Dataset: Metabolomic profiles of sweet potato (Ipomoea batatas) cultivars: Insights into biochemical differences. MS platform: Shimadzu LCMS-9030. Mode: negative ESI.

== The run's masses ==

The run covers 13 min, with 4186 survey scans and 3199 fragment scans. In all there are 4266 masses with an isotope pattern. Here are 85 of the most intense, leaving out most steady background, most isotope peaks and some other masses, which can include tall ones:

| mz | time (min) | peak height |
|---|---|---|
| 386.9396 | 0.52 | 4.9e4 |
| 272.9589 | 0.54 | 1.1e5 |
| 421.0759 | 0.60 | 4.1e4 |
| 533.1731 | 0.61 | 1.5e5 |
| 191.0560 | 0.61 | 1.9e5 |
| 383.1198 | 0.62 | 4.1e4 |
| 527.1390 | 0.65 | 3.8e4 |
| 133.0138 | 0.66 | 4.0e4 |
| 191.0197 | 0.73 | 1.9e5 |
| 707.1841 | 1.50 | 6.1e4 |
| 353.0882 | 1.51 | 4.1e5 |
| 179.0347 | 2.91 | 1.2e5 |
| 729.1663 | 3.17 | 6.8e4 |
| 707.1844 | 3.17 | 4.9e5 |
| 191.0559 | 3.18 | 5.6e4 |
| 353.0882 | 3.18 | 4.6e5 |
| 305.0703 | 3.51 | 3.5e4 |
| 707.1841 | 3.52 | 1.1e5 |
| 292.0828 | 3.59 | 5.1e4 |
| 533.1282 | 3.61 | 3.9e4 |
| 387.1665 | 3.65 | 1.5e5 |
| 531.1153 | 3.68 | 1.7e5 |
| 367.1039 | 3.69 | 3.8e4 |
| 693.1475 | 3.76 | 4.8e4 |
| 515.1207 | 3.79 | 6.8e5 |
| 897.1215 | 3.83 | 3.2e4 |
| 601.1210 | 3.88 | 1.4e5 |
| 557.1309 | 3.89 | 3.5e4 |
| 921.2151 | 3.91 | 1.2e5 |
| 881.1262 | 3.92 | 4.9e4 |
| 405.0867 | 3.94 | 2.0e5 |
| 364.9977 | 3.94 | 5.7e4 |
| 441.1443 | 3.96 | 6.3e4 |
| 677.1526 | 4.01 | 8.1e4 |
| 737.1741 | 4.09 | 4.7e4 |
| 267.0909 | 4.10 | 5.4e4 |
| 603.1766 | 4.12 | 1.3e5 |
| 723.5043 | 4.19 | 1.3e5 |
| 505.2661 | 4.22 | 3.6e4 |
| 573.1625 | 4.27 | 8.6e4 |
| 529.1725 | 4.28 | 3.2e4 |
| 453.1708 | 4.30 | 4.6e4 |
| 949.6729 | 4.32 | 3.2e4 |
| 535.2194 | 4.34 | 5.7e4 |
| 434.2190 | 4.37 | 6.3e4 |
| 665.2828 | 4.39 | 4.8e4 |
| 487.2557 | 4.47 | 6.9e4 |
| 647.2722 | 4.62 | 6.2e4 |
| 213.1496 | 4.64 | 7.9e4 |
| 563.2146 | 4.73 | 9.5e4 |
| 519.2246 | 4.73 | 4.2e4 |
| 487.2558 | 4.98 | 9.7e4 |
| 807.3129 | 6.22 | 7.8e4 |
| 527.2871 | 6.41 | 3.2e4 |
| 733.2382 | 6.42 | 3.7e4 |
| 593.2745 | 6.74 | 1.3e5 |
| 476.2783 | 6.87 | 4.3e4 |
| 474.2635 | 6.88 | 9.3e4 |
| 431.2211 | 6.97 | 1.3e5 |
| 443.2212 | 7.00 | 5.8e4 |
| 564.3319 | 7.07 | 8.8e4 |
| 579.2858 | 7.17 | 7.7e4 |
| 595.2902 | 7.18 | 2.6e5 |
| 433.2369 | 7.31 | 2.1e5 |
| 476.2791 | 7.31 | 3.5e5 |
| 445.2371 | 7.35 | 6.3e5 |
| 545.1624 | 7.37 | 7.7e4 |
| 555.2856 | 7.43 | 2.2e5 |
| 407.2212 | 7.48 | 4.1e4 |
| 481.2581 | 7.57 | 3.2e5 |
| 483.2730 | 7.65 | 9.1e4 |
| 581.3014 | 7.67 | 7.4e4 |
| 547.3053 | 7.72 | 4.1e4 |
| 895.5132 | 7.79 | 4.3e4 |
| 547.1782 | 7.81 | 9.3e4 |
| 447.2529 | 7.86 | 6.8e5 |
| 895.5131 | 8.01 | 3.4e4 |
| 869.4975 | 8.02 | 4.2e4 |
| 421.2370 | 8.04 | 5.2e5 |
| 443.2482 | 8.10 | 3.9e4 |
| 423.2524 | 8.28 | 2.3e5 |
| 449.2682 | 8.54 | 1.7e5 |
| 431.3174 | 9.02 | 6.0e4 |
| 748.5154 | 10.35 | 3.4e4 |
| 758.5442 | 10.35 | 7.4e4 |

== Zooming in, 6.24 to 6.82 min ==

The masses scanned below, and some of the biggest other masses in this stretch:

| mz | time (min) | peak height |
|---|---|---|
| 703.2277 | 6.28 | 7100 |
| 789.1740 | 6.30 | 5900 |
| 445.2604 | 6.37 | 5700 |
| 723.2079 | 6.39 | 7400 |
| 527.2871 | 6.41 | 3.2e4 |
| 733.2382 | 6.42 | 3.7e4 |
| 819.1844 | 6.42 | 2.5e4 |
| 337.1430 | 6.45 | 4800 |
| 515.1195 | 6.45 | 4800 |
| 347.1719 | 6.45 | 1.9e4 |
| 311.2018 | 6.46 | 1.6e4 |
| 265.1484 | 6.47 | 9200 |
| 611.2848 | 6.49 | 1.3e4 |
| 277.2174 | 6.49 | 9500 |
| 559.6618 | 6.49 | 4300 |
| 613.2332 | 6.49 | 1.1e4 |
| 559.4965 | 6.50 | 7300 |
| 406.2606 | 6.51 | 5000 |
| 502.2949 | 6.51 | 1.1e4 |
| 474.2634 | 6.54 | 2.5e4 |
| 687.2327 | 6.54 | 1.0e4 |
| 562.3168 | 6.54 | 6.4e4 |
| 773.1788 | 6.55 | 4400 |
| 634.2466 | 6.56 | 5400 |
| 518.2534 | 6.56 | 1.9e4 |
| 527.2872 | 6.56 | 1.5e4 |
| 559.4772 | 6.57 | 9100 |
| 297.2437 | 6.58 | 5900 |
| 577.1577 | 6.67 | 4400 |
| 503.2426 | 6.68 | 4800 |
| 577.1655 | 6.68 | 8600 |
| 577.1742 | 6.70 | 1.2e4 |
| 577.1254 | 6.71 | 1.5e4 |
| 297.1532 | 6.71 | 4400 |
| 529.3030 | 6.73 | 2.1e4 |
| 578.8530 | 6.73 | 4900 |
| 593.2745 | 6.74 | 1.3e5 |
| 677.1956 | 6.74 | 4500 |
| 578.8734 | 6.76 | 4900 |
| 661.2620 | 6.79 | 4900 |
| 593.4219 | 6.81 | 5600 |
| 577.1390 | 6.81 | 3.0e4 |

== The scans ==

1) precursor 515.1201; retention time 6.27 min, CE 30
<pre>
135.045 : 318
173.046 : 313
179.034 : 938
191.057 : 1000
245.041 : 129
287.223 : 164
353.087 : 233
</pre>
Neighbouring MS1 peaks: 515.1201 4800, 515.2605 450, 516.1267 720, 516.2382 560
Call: Tentatively 3,4-di-O-caffeoylquinic acid, O=C(C=Cc1ccc(O)c(O)c1)OC1CC(O)(C(=O)O)CC(O)C1OC(=O)C=Cc1ccc(O)c(O)c1 (C25H24O12, [M-H]-). Class: Organooxygen compounds.
Chance of each structure for C25H24O12 [M-H]-:
3,4-di-O-caffeoylquinic acid, O=C(C=Cc1ccc(O)c(O)c1)OC1CC(O)(C(=O)O)CC(O)C1OC(=O)C=Cc1ccc(O)c(O)c1 (0.70)
Isochlorogenic acid A, O=C(C=Cc1ccc(O)c(O)c1)OC1CC(O)(C(=O)O)CC(OC(=O)C=Cc2ccc(O)c(O)c2)C1O (0.05)
something else (0.25)
Fragment ions:
135.045 = C8H7O2-
173.046 = C7H9O5-
179.034 = C9H7O4-
353.087 = C16H17O9-

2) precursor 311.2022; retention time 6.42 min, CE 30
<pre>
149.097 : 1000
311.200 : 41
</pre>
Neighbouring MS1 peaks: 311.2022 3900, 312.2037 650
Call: C21H27O2-; most likely C21H28O2 as [M-H]-. No structure assigned. Class: Benzene and substituted derivatives.
Fragment ions:
149.097 = C10H13O-
311.200 = precursor

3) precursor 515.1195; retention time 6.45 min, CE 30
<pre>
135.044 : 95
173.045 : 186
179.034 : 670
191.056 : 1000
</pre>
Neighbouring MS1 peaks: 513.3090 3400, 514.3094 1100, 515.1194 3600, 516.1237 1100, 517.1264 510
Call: Tentatively 3,4-di-O-caffeoylquinic acid, O=C(C=Cc1ccc(O)c(O)c1)OC1CC(O)(C(=O)O)CC(O)C1OC(=O)C=Cc1ccc(O)c(O)c1 (C25H24O12, [M-H]-). Class: Organooxygen compounds.
Chance of each structure for C25H24O12 [M-H]-:
3,4-di-O-caffeoylquinic acid, O=C(C=Cc1ccc(O)c(O)c1)OC1CC(O)(C(=O)O)CC(O)C1OC(=O)C=Cc1ccc(O)c(O)c1 (0.69)
Isochlorogenic acid A, O=C(C=Cc1ccc(O)c(O)c1)OC1CC(O)(C(=O)O)CC(OC(=O)C=Cc2ccc(O)c(O)c2)C1O (0.05)
something else (0.26)
Fragment ions:
135.044 = C8H7O2-
173.045 = C7H9O5-
179.034 = C9H7O4-
191.056 = C7H11O6-

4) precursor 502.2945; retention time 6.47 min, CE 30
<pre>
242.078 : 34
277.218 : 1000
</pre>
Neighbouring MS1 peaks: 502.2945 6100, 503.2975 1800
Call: Best ion formula, uncertain: C25H45NO7P-. This scan alone may not settle the call.
Chance of each structure for C25H46NO7P [M-H]-:
CCC=CCC=CCC=CCCCCCCCC(=O)OCC(O)COP(=O)(O)OCCN(C)C (0.25)
something else (0.75)
Fragment ions:
277.218 = C18H29O2-

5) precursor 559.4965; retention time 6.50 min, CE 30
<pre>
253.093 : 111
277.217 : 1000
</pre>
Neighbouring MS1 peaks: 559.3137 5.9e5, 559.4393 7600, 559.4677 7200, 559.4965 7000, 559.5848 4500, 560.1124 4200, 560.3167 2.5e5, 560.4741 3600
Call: Reads as multiply charged ion. This ion alone may not settle the call. The spectrum may be mixed.

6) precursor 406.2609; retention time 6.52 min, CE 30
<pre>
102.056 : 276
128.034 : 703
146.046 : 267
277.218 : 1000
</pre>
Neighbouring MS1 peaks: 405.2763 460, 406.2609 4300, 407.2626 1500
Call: Composition C23H36NO5-; not identified further. Class: Carboxylic acids and derivatives.
Fragment ions:
102.056 = C4H8NO2-
128.034 = C5H6NO3-
146.046 = C5H8NO4-
277.218 = C18H29O2-

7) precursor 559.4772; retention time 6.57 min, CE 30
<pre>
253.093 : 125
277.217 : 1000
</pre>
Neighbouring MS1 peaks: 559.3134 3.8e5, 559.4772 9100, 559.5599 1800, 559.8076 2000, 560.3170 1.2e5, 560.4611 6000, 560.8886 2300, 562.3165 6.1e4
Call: C36H63O4-; most likely C36H64O4 as [M-H]-. No structure assigned. This scan alone may not settle the call. The spectrum may be mixed.
Chance of each structure for C36H64O4 [M-H]-:
CCC=CCC=CCC=CCCCCCCCC(=O)OC(CCCCCCCCCCCCCCC)CC(=O)O (0.23)
CCC=CCC=CCC=CCCCCCCCC(=O)OC(CCCCCC)CCCCCCCCCCC(=O)O (0.04)
CCC=CCC=CCC=CCCCCCCCC(=O)OC(CCCCCCCCC)CCCCCCCC(=O)O (0.04)
something else (0.69)
Fragment ions:
277.217 = C18H29O2-

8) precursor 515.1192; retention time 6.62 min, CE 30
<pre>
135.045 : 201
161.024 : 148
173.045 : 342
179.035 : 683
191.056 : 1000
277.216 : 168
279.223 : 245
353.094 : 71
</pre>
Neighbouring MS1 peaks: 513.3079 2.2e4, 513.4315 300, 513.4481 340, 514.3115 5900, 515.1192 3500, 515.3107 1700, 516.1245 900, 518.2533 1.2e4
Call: Tentatively 3,4-di-O-caffeoylquinic acid, O=C(C=Cc1ccc(O)c(O)c1)OC1CC(O)(C(=O)O)CC(O)C1OC(=O)C=Cc1ccc(O)c(O)c1 (C25H24O12, [M-H]-). Class: Organooxygen compounds.
Chance of each structure for C25H24O12 [M-H]-:
3,4-di-O-caffeoylquinic acid, O=C(C=Cc1ccc(O)c(O)c1)OC1CC(O)(C(=O)O)CC(O)C1OC(=O)C=Cc1ccc(O)c(O)c1 (0.69)
Isochlorogenic acid A, O=C(C=Cc1ccc(O)c(O)c1)OC1CC(O)(C(=O)O)CC(OC(=O)C=Cc2ccc(O)c(O)c2)C1O (0.05)
something else (0.26)
Fragment ions:
135.045 = C8H7O2-
161.024 = C9H5O3-
173.045 = C7H9O5-
179.035 = C9H7O4-
191.056 = C7H11O6-

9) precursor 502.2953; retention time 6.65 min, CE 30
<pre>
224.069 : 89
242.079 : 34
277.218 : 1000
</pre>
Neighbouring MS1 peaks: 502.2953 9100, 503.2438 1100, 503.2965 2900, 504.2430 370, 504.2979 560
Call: C25H45NO7P-; most likely C25H46NO7P as [M-H]-. No structure assigned. Class: Glycerophospholipids.
Chance of each structure for C25H46NO7P [M-H]-:
CCC=CCC=CCC=CCCCCCCCC(=O)OCC(O)COP(=O)(O)OCCN(C)C (0.43)
something else (0.57)
Fragment ions:
224.069 = C7H15NO5P-
277.218 = C18H29O2-

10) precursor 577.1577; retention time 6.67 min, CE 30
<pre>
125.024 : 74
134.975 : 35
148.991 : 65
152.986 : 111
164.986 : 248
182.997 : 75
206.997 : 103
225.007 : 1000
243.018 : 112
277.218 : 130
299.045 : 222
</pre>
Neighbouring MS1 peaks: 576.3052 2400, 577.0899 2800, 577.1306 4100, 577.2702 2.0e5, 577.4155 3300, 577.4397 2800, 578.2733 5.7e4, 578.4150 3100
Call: Tentative formulas, best first: C24H33O14S- 0.41. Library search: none. The spectrum may be mixed.

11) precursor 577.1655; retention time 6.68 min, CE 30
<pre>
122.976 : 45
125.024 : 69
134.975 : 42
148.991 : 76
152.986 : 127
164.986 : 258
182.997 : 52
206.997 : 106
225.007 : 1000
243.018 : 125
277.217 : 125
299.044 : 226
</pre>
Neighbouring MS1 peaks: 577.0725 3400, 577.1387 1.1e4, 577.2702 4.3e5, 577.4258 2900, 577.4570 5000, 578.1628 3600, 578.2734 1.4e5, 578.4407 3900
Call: Tentative formulas, best first: C19H34N2O16P- 0.25; C30H29N2O8S- 0.15. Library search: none. The spectrum may be mixed.

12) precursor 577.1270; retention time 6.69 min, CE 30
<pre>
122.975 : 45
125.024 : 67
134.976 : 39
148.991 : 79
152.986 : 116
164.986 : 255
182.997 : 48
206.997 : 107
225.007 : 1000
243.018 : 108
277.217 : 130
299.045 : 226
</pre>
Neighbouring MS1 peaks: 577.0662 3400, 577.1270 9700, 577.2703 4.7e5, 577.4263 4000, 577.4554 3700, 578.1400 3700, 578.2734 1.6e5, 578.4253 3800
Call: Tentative formulas, best first: C23H29O15S- 0.34. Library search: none. The spectrum may be mixed.

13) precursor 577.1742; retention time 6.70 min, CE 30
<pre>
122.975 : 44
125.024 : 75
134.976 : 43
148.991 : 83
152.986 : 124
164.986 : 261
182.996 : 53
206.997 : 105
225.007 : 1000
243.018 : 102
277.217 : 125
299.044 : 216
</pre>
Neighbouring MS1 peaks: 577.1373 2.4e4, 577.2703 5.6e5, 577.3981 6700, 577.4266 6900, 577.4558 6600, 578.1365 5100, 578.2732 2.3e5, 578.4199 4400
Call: Tentative formulas, best first: C28H33O11S- 0.24. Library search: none. The spectrum may be mixed.

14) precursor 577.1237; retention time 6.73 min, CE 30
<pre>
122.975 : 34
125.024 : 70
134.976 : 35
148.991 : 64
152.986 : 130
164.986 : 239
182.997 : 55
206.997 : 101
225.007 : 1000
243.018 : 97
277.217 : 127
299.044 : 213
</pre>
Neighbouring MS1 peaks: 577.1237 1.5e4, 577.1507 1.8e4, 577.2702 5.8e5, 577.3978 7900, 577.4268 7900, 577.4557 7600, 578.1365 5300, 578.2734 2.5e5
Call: Tentative formulas, best first: C23H29O15S- 0.93. Top candidate: [M-H]- of C23H30O15S. If C23H29O15S-: fragment formulas: 299.044 C9H15O9S-, 243.018 C6H11O8S-, 225.007 C6H9O7S-, 206.997 C6H7O6S-, 182.997 C4H7O6S-, 164.986 C4H5O5S-, 152.986 C3H5O5S-, 148.991 C4H5O4S-, 125.024 C6H5O3-. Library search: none. The spectrum may be mixed.

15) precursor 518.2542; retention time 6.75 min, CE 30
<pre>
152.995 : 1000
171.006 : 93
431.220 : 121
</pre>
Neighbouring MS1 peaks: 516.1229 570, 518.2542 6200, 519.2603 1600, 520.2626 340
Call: Lipid LPS 18:3 (C24H42NO9P, [M-H]-); chains and positions are not fixed.
Fragment ions:
152.995 = C3H6O5P-
171.006 = C3H8O6P-
431.220 = C21H36O7P-

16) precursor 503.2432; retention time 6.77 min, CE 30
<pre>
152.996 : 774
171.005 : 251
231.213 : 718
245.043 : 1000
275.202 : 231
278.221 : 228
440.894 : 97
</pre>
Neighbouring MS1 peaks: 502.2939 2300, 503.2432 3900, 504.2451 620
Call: Level 3: LPG 18:4 | C24H41O9P | [M-H]-. The chain is known only by its carbons and double bonds.
Fragment ions:
152.996 = C3H6O5P-
231.213 = C17H27-
245.043 = C6H14O8P-
275.202 = C18H27O2-

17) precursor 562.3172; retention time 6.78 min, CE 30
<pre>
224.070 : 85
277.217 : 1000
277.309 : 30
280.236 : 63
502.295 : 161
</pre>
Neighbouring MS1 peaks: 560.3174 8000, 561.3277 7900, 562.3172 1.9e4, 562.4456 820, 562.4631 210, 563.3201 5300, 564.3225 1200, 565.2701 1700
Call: [M+HCOO]- of LPC 18:3, C26H48NO7P (rule-based lipid annotation). The chain is known only by its carbons and double bonds.
Fragment ions:
277.217 = C18H29O2-
502.295 = C25H45NO7P-

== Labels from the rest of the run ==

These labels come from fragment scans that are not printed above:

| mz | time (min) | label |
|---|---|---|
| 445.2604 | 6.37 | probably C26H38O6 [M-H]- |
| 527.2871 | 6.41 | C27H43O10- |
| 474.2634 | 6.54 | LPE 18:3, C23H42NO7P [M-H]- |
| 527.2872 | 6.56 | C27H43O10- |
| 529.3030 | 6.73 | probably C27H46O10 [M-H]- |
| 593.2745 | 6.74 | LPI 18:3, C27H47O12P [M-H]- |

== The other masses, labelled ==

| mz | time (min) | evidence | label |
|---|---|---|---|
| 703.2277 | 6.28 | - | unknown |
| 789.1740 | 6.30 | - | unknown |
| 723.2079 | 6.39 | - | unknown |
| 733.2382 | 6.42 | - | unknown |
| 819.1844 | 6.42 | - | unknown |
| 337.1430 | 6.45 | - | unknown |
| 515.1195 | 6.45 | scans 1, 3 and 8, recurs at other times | tentatively 3,4-di-O-caffeoylquinic acid, C25H24O12 [M-H]- (perhaps background, or a peak's tail) |
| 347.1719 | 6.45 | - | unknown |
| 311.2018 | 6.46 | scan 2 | probably C21H28O2 [M-H]- |
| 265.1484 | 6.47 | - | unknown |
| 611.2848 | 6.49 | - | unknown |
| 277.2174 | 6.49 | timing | probably an in-source fragment of the molecule that gives 502.2949 (C25H46NO7P) |
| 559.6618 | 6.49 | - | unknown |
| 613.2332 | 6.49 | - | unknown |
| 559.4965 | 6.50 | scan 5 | probably a multiply charged ion |
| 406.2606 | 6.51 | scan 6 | C23H36NO5- |
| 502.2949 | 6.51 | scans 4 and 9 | probably C25H46NO7P [M-H]- |
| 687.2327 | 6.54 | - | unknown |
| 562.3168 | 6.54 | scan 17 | LPC 18:3, C26H48NO7P [M+HCOO]- |
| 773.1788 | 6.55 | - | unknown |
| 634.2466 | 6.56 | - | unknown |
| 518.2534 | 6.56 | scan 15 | LPS 18:3, C24H42NO9P [M-H]- |
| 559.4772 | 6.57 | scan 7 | probably C36H64O4 [M-H]- (the spectrum may be mixed) |
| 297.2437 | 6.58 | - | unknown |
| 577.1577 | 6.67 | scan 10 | unknown |
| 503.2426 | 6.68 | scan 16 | LPG 18:4, C24H41O9P [M-H]- |
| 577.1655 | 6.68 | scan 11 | unknown |
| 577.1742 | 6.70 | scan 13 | unknown |
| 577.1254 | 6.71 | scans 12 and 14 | unknown |
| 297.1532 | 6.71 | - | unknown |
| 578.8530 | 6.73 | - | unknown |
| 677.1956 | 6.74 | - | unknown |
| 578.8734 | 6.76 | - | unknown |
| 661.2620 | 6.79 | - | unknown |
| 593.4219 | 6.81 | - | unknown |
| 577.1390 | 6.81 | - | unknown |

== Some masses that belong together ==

- At 6.51 min, 2 masses probably come from one molecule, C25H46NO7P: 502.2949 [M-H]- and 277.2174 fragment.